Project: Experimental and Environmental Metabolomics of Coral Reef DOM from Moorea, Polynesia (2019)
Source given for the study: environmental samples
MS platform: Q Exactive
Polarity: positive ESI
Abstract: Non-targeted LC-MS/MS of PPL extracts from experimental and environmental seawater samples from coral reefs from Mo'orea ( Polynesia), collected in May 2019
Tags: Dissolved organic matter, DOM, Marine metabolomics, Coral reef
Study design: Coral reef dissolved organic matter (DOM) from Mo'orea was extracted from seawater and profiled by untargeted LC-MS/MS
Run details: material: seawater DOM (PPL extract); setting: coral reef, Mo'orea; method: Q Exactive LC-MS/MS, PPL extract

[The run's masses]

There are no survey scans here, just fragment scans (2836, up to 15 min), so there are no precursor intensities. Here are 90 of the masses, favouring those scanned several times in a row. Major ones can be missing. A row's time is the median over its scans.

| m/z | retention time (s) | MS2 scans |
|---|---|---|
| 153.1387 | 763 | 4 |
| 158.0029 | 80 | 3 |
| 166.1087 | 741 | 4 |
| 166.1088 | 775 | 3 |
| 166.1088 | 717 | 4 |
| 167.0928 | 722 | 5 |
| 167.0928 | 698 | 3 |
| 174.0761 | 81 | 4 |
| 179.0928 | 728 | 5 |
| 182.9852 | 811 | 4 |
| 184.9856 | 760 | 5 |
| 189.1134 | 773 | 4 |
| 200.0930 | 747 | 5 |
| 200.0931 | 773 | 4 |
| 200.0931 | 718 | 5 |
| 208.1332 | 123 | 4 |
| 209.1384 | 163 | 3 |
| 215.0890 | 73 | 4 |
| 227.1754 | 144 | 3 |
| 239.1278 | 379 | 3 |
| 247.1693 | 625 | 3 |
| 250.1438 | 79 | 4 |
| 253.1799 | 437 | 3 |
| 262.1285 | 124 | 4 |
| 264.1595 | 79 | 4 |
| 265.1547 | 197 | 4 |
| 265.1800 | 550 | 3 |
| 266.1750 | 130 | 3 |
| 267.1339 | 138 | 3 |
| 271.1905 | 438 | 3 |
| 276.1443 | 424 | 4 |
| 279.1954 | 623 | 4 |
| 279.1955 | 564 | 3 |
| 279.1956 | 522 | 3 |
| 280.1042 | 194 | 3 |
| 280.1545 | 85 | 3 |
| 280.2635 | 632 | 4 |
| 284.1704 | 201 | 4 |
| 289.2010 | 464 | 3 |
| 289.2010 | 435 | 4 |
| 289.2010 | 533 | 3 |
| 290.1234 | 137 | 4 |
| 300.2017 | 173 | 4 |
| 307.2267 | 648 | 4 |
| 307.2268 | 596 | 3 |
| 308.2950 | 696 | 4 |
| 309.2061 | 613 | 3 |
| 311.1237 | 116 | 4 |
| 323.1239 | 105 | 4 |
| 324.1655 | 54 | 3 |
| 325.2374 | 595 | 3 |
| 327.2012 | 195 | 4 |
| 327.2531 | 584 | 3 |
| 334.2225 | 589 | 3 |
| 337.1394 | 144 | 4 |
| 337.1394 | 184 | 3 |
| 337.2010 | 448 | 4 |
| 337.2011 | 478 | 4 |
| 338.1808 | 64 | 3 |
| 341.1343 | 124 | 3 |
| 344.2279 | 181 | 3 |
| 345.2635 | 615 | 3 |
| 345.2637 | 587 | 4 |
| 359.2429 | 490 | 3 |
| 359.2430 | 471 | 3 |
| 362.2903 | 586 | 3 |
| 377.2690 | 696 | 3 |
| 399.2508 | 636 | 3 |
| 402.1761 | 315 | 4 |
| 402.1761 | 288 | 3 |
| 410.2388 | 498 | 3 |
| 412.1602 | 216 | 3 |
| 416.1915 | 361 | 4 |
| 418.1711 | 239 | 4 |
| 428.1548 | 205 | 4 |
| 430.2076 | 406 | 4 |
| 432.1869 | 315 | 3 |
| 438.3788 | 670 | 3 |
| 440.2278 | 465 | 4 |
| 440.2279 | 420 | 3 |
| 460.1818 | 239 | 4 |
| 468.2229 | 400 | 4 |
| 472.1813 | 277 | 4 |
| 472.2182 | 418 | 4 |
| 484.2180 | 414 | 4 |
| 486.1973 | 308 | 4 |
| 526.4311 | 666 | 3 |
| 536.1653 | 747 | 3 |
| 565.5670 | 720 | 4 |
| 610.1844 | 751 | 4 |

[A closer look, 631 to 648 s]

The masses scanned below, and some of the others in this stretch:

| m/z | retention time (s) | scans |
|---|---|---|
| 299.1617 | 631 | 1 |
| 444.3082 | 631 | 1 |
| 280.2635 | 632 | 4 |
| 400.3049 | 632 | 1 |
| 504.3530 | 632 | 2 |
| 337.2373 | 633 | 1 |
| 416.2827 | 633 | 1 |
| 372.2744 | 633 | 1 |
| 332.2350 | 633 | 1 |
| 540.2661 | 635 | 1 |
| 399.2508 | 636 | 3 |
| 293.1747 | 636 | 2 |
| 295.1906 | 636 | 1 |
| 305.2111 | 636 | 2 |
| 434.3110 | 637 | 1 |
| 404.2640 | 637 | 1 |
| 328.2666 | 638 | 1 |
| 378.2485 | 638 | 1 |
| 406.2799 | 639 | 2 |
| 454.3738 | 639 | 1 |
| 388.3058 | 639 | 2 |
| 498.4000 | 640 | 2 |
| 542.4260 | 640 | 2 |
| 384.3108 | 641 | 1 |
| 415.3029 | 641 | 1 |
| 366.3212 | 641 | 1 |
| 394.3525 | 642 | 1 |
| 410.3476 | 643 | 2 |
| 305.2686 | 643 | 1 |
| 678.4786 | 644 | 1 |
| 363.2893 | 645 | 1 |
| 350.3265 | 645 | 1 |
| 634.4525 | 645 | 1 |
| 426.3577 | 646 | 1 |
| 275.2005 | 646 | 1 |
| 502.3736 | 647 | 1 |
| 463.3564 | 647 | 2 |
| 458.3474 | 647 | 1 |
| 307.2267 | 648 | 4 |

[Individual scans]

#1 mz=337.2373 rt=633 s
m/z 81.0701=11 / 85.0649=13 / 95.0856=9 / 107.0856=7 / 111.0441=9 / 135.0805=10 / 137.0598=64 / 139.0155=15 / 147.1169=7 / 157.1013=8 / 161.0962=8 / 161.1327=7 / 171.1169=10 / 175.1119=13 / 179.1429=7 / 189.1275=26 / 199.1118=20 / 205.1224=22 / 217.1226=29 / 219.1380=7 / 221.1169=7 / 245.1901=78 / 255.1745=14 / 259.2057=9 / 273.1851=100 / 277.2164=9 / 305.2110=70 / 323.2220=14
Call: Ion C20H33O4+, likely [M+H]+ of C20H32O4; structure open.
Peak formulas, by exact mass:
  m/z 81.0701 C6H9+
  m/z 85.0649 C5H9O+
  m/z 95.0856 C7H11+
  m/z 107.0856 C8H11+
  m/z 111.0441 C6H7O2+
  m/z 135.0805 C9H11O+
  m/z 137.0598 C8H9O2+
  m/z 147.1169 C11H15+
  m/z 157.1013 C12H13+
  m/z 161.0962 C11H13O+
  m/z 161.1327 C12H17+
  m/z 171.1169 C13H15+
  m/z 175.1119 C12H15O+
  m/z 179.1429 C12H19O+
  m/z 189.1275 C13H17O+
  m/z 205.1224 C13H17O2+
  m/z 219.1380 C14H19O2+
  m/z 221.1169 C13H17O3+
  m/z 245.1901 C17H25O+
  m/z 255.1745 C18H23O+
  m/z 259.2057 C18H27O+
  m/z 273.1851 C18H25O2+
  m/z 277.2164 C18H29O2+
  m/z 305.2110 C19H29O3+
  m/z 323.2220 C19H31O4+
Candidates for C20H32O4 [M+H]+, with the chance of each:
  0.10 dimethyl 3,6-dipentylocta-2,4,6-trienedioate, CCCCCC(C=CC(=CC(=O)OC)CCCCC)=CC(=O)OC
  0.90 other

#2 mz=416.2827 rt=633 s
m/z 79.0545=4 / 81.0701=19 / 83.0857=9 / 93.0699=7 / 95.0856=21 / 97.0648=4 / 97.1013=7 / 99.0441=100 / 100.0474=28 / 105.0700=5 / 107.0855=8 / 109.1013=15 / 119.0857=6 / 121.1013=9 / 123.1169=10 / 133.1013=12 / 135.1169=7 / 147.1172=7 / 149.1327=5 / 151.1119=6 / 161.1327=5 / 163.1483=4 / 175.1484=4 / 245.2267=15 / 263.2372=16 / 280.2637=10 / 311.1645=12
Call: The ion is C22H42NO4S+. This scan alone may not settle the call.
Peak formulas, by exact mass:
  m/z 79.0545 C6H7+
  m/z 81.0701 C6H9+
  m/z 83.0857 C6H11+
  m/z 93.0699 C7H9+
  m/z 95.0856 C7H11+
  m/z 97.0648 C6H9O+
  m/z 97.1013 C7H13+
  m/z 99.0441 C5H7O2+
  m/z 105.0700 C8H9+
  m/z 107.0855 C8H11+
  m/z 109.1013 C8H13+
  m/z 119.0857 C9H11+
  m/z 121.1013 C9H13+
  m/z 123.1169 C9H15+
  m/z 133.1013 C10H13+
  m/z 135.1169 C10H15+
  m/z 147.1172 C11H15+
  m/z 149.1327 C11H17+
  m/z 151.1119 C10H15O+
  m/z 161.1327 C12H17+
  m/z 163.1483 C12H19+
  m/z 175.1484 C13H19+
  m/z 245.2267 C18H29+
  m/z 263.2372 C18H31O+
  m/z 280.2637 C18H34NO+

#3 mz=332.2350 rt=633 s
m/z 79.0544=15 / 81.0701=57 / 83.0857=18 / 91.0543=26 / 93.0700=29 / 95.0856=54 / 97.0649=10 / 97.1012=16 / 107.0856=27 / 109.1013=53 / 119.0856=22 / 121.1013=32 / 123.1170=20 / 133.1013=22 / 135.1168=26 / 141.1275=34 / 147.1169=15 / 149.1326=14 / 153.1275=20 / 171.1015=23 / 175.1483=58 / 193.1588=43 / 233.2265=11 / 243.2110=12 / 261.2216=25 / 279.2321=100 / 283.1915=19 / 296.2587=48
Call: Neutral losses: HCl to 296.2587. Low-mass fragments fit 153.1275 C10H17O+, 149.1326 C11H17+, 147.1169 C11H15+, 141.1275 C9H17O+, 135.1168 C10H15+, 133.1013 C10H13+, 123.1170 C9H15+, 121.1013 C9H13+, 119.0856 C9H11+, 109.1013 C8H13+, 107.0856 C8H11+, 97.1012 C7H13+, 97.0649 C6H9O+, 95.0856 C7H11+, 93.0700 C7H9+, 91.0543 C7H7+, 83.0857 C6H11+, 81.0701 C6H9+, 79.0544 C6H7+.

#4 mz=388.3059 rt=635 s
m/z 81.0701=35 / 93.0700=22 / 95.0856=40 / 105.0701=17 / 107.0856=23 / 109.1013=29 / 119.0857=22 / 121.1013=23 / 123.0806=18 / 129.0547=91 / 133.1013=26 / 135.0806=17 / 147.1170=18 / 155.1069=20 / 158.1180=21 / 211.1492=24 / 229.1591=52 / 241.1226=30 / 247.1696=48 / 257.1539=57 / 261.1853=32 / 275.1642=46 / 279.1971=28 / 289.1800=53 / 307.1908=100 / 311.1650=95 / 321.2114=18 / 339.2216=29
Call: The ion is C21H42NO5+. This scan alone may not settle the call.
Peak formulas, by exact mass:
  m/z 81.0701 C6H9+
  m/z 93.0700 C7H9+
  m/z 95.0856 C7H11+
  m/z 105.0701 C8H9+
  m/z 107.0856 C8H11+
  m/z 109.1013 C8H13+
  m/z 119.0857 C9H11+
  m/z 121.1013 C9H13+
  m/z 123.0806 C8H11O+
  m/z 129.0547 C6H9O3+
  m/z 133.1013 C10H13+
  m/z 135.0806 C9H11O+
  m/z 147.1170 C11H15+
  m/z 155.1069 C9H15O2+
  m/z 158.1180 C8H16NO2+
  m/z 211.1492 C16H19+

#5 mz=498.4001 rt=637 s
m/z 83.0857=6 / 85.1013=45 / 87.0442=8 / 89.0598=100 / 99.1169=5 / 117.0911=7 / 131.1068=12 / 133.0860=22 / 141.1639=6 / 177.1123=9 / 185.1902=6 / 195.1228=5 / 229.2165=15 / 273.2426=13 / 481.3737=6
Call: [M+NH4]+ of C25H52O8; a weak lead is CCCCCCCCCCCOCCOCCOCCOCCOCCOCCOCCO or something close to it. Likely class: Organooxygen compounds.
Peak formulas, by exact mass:
  m/z 83.0857 C6H11+
  m/z 85.1013 C6H13+
  m/z 87.0442 C4H7O2+
  m/z 89.0598 C4H9O2+
  m/z 99.1169 C7H15+
  m/z 117.0911 C6H13O2+
  m/z 131.1068 C7H15O2+
  m/z 133.0860 C6H13O3+
  m/z 141.1639 C10H21+
  m/z 177.1123 C8H17O4+
  m/z 185.1902 C12H25O+
  m/z 195.1228 C8H19O5+
  m/z 229.2165 C14H29O2+
  m/z 273.2426 C16H33O3+
  m/z 481.3737 C25H53O8+

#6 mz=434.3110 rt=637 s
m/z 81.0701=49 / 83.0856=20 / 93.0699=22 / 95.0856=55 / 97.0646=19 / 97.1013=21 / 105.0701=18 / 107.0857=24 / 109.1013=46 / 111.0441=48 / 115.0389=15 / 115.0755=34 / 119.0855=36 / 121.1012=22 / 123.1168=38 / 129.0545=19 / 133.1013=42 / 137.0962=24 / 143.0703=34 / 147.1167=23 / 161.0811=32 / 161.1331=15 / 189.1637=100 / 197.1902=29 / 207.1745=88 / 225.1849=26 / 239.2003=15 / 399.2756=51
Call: Best ion formula, uncertain: C22H44NO7+. This scan alone may not settle the call.
Peak formulas, by exact mass:
  m/z 81.0701 C6H9+
  m/z 83.0856 C6H11+
  m/z 93.0699 C7H9+
  m/z 95.0856 C7H11+
  m/z 97.0646 C6H9O+
  m/z 97.1013 C7H13+
  m/z 105.0701 C8H9+
  m/z 107.0857 C8H11+
  m/z 109.1013 C8H13+
  m/z 111.0441 C6H7O2+
  m/z 115.0389 C5H7O3+
  m/z 115.0755 C6H11O2+
  m/z 119.0855 C9H11+
  m/z 121.1012 C9H13+
  m/z 123.1168 C9H15+
  m/z 129.0545 C6H9O3+
  m/z 133.1013 C10H13+
  m/z 137.0962 C9H13O+
  m/z 143.0703 C7H11O3+
  m/z 147.1167 C11H15+
  m/z 161.0811 C7H13O4+
  m/z 161.1331 C12H17+
  m/z 189.1637 C14H21+
  m/z 197.1902 C13H25O+
  m/z 207.1745 C14H23O+
  m/z 225.1849 C14H25O2+
  m/z 239.2003 C15H27O2+
  m/z 399.2756 C22H39O6+

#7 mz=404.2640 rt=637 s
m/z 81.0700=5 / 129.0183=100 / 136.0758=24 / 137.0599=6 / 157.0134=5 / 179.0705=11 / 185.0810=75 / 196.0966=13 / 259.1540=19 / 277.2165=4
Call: Best ion formula, uncertain: C20H38NO7+. Likely class: Carboxylic acids and derivatives.
Peak formulas, by exact mass:
  m/z 81.0700 C6H9+
  m/z 129.0183 C5H5O4+
  m/z 137.0599 C8H9O2+
  m/z 157.0134 C6H5O5+
  m/z 179.0705 C10H11O3+
  m/z 185.0810 C9H13O4+
  m/z 196.0966 C10H14NO3+
  m/z 259.1540 C13H23O5+
  m/z 277.2165 C18H29O2+

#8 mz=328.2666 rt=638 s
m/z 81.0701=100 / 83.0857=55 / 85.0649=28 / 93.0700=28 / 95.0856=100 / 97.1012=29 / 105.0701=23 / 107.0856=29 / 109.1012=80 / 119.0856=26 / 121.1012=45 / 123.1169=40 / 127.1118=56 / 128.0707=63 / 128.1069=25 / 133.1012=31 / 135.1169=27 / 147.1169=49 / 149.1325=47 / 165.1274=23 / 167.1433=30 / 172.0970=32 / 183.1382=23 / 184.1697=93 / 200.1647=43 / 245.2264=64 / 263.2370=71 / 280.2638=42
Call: Neutral losses: CH4S to 280.2638. Candidate ion formulas, none certain: C19H38NOS+, score 0.78. The first would be C19H37NOS as [M+H]+. Under C19H38NOS+: peaks explained: 280.2638 C18H34NO+, 263.2370 C18H31O+, 245.2264 C18H29+, 184.1697 C11H22NO+, 167.1433 C11H19O+, 165.1274 C11H17O+, 149.1325 C11H17+, 147.1169 C11H15+, 135.1169 C10H15+, 133.1012 C10H13+, 128.1069 C7H14NO+, 127.1118 C8H15O+, 123.1169 C9H15+, 121.1012 C9H13+, 119.0856 C9H11+, 109.1012 C8H13+, 107.0856 C8H11+, 105.0701 C8H9+, 97.1012 C7H13+, 95.0856 C7H11+, 93.0700 C7H9+, 85.0649 C5H9O+, 83.0857 C6H11+, 81.0701 C6H9+.

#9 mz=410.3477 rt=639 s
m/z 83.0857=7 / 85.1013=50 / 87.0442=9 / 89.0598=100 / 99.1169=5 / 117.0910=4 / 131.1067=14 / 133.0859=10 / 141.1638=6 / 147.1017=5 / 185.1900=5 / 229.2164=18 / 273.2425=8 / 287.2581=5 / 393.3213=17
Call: [M+NH4]+ of C21H44O6; a weak lead is 2-[2-[2-[2-(2-undecoxyethoxy)ethoxy]ethoxy]ethoxy]ethanol, CCCCCCCCCCCOCCOCCOCCOCCOCCO or something close to it.
Peak formulas, by exact mass:
  m/z 83.0857 C6H11+
  m/z 85.1013 C6H13+
  m/z 87.0442 C4H7O2+
  m/z 99.1169 C7H15+
  m/z 117.0910 C6H13O2+
  m/z 131.1067 C7H15O2+
  m/z 141.1638 C10H21+
  m/z 147.1017 C7H15O3+
  m/z 185.1900 C12H25O+
  m/z 393.3213 C21H45O6+

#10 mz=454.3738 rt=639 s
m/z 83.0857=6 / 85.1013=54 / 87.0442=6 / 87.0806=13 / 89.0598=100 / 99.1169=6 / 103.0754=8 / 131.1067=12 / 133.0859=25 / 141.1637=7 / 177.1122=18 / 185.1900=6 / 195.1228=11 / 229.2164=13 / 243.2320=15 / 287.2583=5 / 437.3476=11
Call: [M+NH4]+ of C23H48O7; a weak lead is CCCCCCCCCCCOCCOCCOCCOCCOCCOCCO or something close to it. Likely class: Organooxygen compounds.
Peak formulas, by exact mass:
  m/z 83.0857 C6H11+
  m/z 85.1013 C6H13+
  m/z 87.0442 C4H7O2+
  m/z 87.0806 C5H11O+
  m/z 89.0598 C4H9O2+
  m/z 99.1169 C7H15+
  m/z 103.0754 C5H11O2+
  m/z 131.1067 C7H15O2+
  m/z 133.0859 C6H13O3+
  m/z 141.1637 C10H21+
  m/z 177.1122 C8H17O4+
  m/z 185.1900 C12H25O+
  m/z 195.1228 C8H19O5+
  m/z 229.2164 C14H29O2+
  m/z 243.2320 C15H31O2+
  m/z 437.3476 C23H49O7+

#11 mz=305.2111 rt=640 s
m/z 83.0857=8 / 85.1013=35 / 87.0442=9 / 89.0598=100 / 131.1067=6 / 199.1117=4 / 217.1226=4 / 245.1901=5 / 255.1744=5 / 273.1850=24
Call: Ion C19H29O3+, likely [M+H]+ of C19H28O3; structure open.
Peak formulas, by exact mass:
  m/z 83.0857 C6H11+
  m/z 85.1013 C6H13+
  m/z 87.0442 C4H7O2+
  m/z 131.1067 C7H15O2+
  m/z 217.1226 C14H17O2+
  m/z 245.1901 C17H25O+
  m/z 255.1744 C18H23O+
  m/z 273.1850 C18H25O2+

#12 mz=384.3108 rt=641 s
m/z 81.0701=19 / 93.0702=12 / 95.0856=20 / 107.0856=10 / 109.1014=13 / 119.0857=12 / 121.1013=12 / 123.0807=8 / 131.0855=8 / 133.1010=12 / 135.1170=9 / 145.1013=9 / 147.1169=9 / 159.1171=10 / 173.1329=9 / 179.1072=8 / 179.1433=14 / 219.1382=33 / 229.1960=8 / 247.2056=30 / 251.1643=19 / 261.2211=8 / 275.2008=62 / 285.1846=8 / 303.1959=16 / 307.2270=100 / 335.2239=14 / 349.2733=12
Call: Best ion formula, uncertain: C22H42NO4+.
Peak formulas, by exact mass:
  m/z 81.0701 C6H9+
  m/z 93.0702 C7H9+
  m/z 95.0856 C7H11+
  m/z 107.0856 C8H11+
  m/z 109.1014 C8H13+
  m/z 119.0857 C9H11+
  m/z 121.1013 C9H13+
  m/z 123.0807 C8H11O+
  m/z 131.0855 C10H11+
  m/z 133.1010 C10H13+
  m/z 135.1170 C10H15+
  m/z 145.1013 C11H13+
  m/z 147.1169 C11H15+
  m/z 159.1171 C12H15+
  m/z 173.1329 C13H17+
  m/z 179.1072 C11H15O2+
  m/z 179.1433 C12H19O+
  m/z 307.2270 C19H31O3+
  m/z 349.2733 C22H37O3+
Candidates for C22H38O4 [M+NH4]+, with the chance of each:
  0.12 CC(O)C1(O)CCC2C3CCC4(C)CC(O)CCC4(C)C3C(O)CC21C
  0.04 CC(=O)OC1CC(C)=CCCC(C)(O)C=CC(C(C)C)CCC1(C)CO
  0.84 other

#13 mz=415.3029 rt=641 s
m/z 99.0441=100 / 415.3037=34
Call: Comes out with scan 9, and the two masses fit one molecule, C21H44O6, as [M+NH4]+ there and [M+Na]+ here. So this ion is probably C21H44NaO6+.
Peak formulas, by exact mass:
  m/z 99.0441 C5H7O2+
  m/z 415.3037 C21H44NaO6+ precursor

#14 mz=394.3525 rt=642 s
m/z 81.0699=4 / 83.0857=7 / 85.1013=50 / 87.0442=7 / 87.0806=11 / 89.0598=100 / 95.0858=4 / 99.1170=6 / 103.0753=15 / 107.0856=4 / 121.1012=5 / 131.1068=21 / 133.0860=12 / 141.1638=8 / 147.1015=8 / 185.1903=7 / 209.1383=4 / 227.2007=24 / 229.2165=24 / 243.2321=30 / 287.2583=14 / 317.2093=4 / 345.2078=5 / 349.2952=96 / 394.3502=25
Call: Ion C21H48NO5+, likely [M+NH4]+ of C21H44O5; structure open.
Peak formulas, by exact mass:
  m/z 81.0699 C6H9+
  m/z 83.0857 C6H11+
  m/z 85.1013 C6H13+
  m/z 87.0442 C4H7O2+
  m/z 87.0806 C5H11O+
  m/z 95.0858 C7H11+
  m/z 99.1170 C7H15+
  m/z 103.0753 C5H11O2+
  m/z 107.0856 C8H11+
  m/z 121.1012 C9H13+
  m/z 131.1068 C7H15O2+
  m/z 141.1638 C10H21+
  m/z 147.1015 C7H15O3+
  m/z 185.1903 C12H25O+
  m/z 209.1383 C9H21O5+
  m/z 349.2952 C19H41O5+
  m/z 394.3502 C21H48NO5+ precursor

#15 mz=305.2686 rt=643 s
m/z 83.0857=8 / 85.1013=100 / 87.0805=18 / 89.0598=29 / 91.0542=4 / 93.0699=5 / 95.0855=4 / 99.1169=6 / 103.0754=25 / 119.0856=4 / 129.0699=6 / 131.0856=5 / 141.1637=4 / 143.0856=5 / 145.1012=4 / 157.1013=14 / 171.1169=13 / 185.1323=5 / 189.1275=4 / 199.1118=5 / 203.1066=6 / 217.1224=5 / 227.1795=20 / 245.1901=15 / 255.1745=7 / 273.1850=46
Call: Best ion formula, uncertain: C17H37O4+.
Peak formulas, by exact mass:
  m/z 83.0857 C6H11+
  m/z 85.1013 C6H13+
  m/z 87.0805 C5H11O+
  m/z 91.0542 C7H7+
  m/z 93.0699 C7H9+
  m/z 95.0855 C7H11+
  m/z 99.1169 C7H15+
  m/z 103.0754 C5H11O2+
  m/z 119.0856 C9H11+
  m/z 141.1637 C10H21+

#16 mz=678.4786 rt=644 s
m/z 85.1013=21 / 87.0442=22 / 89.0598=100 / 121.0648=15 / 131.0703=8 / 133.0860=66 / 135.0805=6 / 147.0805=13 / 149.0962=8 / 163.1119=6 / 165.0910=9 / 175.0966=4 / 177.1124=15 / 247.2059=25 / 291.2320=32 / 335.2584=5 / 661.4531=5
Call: [M+NH4]+ of C35H64O11; a weak lead is CCCCCCCCCc1ccc(OCCOCCOCCOCCOCCOCCOCCOCCOCCOCCO)cc1 or something close to it. Likely class: Phenol ethers.
Peak formulas, by exact mass:
  m/z 85.1013 C6H13+
  m/z 87.0442 C4H7O2+
  m/z 89.0598 C4H9O2+
  m/z 121.0648 C8H9O+
  m/z 131.0703 C6H11O3+
  m/z 133.0860 C6H13O3+
  m/z 135.0805 C9H11O+
  m/z 147.0805 C10H11O+
  m/z 149.0962 C10H13O+
  m/z 163.1119 C11H15O+
  m/z 165.0910 C10H13O2+
  m/z 175.0966 C8H15O4+
  m/z 177.1124 C8H17O4+
  m/z 247.2059 C17H27O+
  m/z 291.2320 C19H31O2+
  m/z 335.2584 C21H35O3+
  m/z 661.4531 C35H65O11+
Candidates for C35H64O11 [M+NH4]+, with the chance of each:
  0.18 CCCCCCCCCc1ccc(OCCOCCOCCOCCOCCOCCOCCOCCOCCOCCO)cc1
  0.14 CCCCCCC(C)(C)c1ccc(OCCOCCOCCOCCOCCOCCOCCOCCOCCOCCO)cc1
  0.06 CC(C)CC(C)CC(C)c1ccc(OCCOCCOCCOCCOCCOCCOCCOCCOCCOCCO)cc1
  0.62 other

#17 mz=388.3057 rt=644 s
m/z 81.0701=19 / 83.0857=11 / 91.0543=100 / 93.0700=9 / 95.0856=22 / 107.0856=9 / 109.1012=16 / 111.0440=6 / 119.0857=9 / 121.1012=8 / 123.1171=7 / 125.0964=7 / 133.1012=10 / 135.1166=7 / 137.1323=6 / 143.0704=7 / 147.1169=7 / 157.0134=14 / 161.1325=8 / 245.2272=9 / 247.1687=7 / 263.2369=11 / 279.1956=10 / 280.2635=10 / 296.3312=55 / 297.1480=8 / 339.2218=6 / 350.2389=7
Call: Best ion formula, uncertain: C21H42NO5+.
Peak formulas, by exact mass:
  m/z 81.0701 C6H9+
  m/z 83.0857 C6H11+
  m/z 91.0543 C7H7+
  m/z 93.0700 C7H9+
  m/z 95.0856 C7H11+
  m/z 107.0856 C8H11+
  m/z 109.1012 C8H13+
  m/z 111.0440 C6H7O2+
  m/z 119.0857 C9H11+
  m/z 121.1012 C9H13+
  m/z 123.1171 C9H15+
  m/z 125.0964 C8H13O+
  m/z 133.1012 C10H13+
  m/z 135.1166 C10H15+
  m/z 137.1323 C10H17+
  m/z 143.0704 C7H11O3+
  m/z 147.1169 C11H15+
  m/z 161.1325 C12H17+
  m/z 245.2272 C18H29+
  m/z 263.2369 C18H31O+
  m/z 280.2635 C18H34NO+

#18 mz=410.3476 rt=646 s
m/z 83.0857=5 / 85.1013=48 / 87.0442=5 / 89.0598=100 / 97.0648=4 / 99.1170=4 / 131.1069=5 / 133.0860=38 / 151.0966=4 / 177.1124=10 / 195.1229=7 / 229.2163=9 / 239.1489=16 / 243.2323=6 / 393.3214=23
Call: [M+NH4]+ of C21H44O6; a weak lead is 2-[2-[2-[2-(2-undecoxyethoxy)ethoxy]ethoxy]ethoxy]ethanol, CCCCCCCCCCCOCCOCCOCCOCCOCCO or something close to it. Likely class: Organooxygen compounds.
Peak formulas, by exact mass:
  m/z 83.0857 C6H11+
  m/z 85.1013 C6H13+
  m/z 87.0442 C4H7O2+
  m/z 97.0648 C6H9O+
  m/z 99.1170 C7H15+
  m/z 131.1069 C7H15O2+
  m/z 151.0966 C6H15O4+
  m/z 195.1229 C8H19O5+
  m/z 239.1489 C10H23O6+
  m/z 393.3214 C21H45O6+

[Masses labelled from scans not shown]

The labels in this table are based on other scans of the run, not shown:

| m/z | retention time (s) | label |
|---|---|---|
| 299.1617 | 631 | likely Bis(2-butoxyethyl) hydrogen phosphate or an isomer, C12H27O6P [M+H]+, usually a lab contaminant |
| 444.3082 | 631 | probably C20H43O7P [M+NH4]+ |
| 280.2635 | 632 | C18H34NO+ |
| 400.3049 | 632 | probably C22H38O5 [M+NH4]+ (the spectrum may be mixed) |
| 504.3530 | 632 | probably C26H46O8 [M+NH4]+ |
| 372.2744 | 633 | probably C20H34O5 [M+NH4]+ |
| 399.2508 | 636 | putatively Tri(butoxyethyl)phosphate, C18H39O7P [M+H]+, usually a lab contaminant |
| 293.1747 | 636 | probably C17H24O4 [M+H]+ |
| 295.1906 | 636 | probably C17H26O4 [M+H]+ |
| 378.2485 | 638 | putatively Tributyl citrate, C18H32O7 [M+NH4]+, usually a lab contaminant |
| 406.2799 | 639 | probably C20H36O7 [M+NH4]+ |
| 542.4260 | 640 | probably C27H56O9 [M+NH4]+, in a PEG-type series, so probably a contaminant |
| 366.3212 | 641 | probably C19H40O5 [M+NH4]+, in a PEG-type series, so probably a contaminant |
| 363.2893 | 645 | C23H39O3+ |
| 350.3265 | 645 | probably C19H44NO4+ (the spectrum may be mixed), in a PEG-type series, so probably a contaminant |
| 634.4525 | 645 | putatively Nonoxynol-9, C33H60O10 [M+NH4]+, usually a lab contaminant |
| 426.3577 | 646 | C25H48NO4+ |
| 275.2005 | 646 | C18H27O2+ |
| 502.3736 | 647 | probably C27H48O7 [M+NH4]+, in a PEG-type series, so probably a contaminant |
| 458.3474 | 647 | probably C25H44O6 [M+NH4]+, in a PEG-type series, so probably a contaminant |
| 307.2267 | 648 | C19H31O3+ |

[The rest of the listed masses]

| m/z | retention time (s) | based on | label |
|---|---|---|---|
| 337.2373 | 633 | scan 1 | probably C20H32O4 [M+H]+ |
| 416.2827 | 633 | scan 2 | probably C22H42NO4S+ |
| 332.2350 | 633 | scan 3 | unknown |
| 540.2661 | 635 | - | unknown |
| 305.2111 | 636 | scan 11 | probably C19H28O3 [M+H]+ |
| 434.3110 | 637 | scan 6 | tentatively C22H44NO7+ |
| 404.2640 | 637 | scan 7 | tentatively C20H38NO7+ |
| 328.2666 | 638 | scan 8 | unknown |
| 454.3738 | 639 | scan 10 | tentatively CCCCCCCCCCCOCCOCCOCCOCCOCCOCCO or an isomer, C23H48O7 [M+NH4]+, usually a lab contaminant |
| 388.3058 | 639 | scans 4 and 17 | probably C21H42NO5+ |
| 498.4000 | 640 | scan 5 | tentatively CCCCCCCCCCCOCCOCCOCCOCCOCCOCCOCCO or an isomer, C25H52O8 [M+NH4]+, usually a lab contaminant |
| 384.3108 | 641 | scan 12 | tentatively C22H42NO4+ |
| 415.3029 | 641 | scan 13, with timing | probably [M+Na]+ of the molecule that gives 410.3476 (C21H44O6), usually a lab contaminant |
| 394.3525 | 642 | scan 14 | probably C21H44O5 [M+NH4]+, in a PEG-type series, so probably a contaminant |
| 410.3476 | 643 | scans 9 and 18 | tentatively 2-[2-[2-[2-(2-undecoxyethoxy)ethoxy]ethoxy]ethoxy]ethanol or an isomer, C21H44O6 [M+NH4]+, usually a lab contaminant |
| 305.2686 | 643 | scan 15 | tentatively C17H37O4+ |
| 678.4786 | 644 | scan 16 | tentatively CCCCCCCCCc1ccc(OCCOCCOCCOCCOCCOCCOCCOCCOCCOCCO)cc1 or an isomer, C35H64O11 [M+NH4]+, usually a lab contaminant |
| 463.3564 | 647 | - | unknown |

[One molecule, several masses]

- At 643 s, 2 masses probably come from one molecule, tentatively 2-[2-[2-[2-(2-undecoxyethoxy)ethoxy]ethoxy]ethoxy]ethanol or an isomer (C21H44O6), usually a lab contaminant: 410.3476 [M+NH4]+ and 415.3029 [M+Na]+.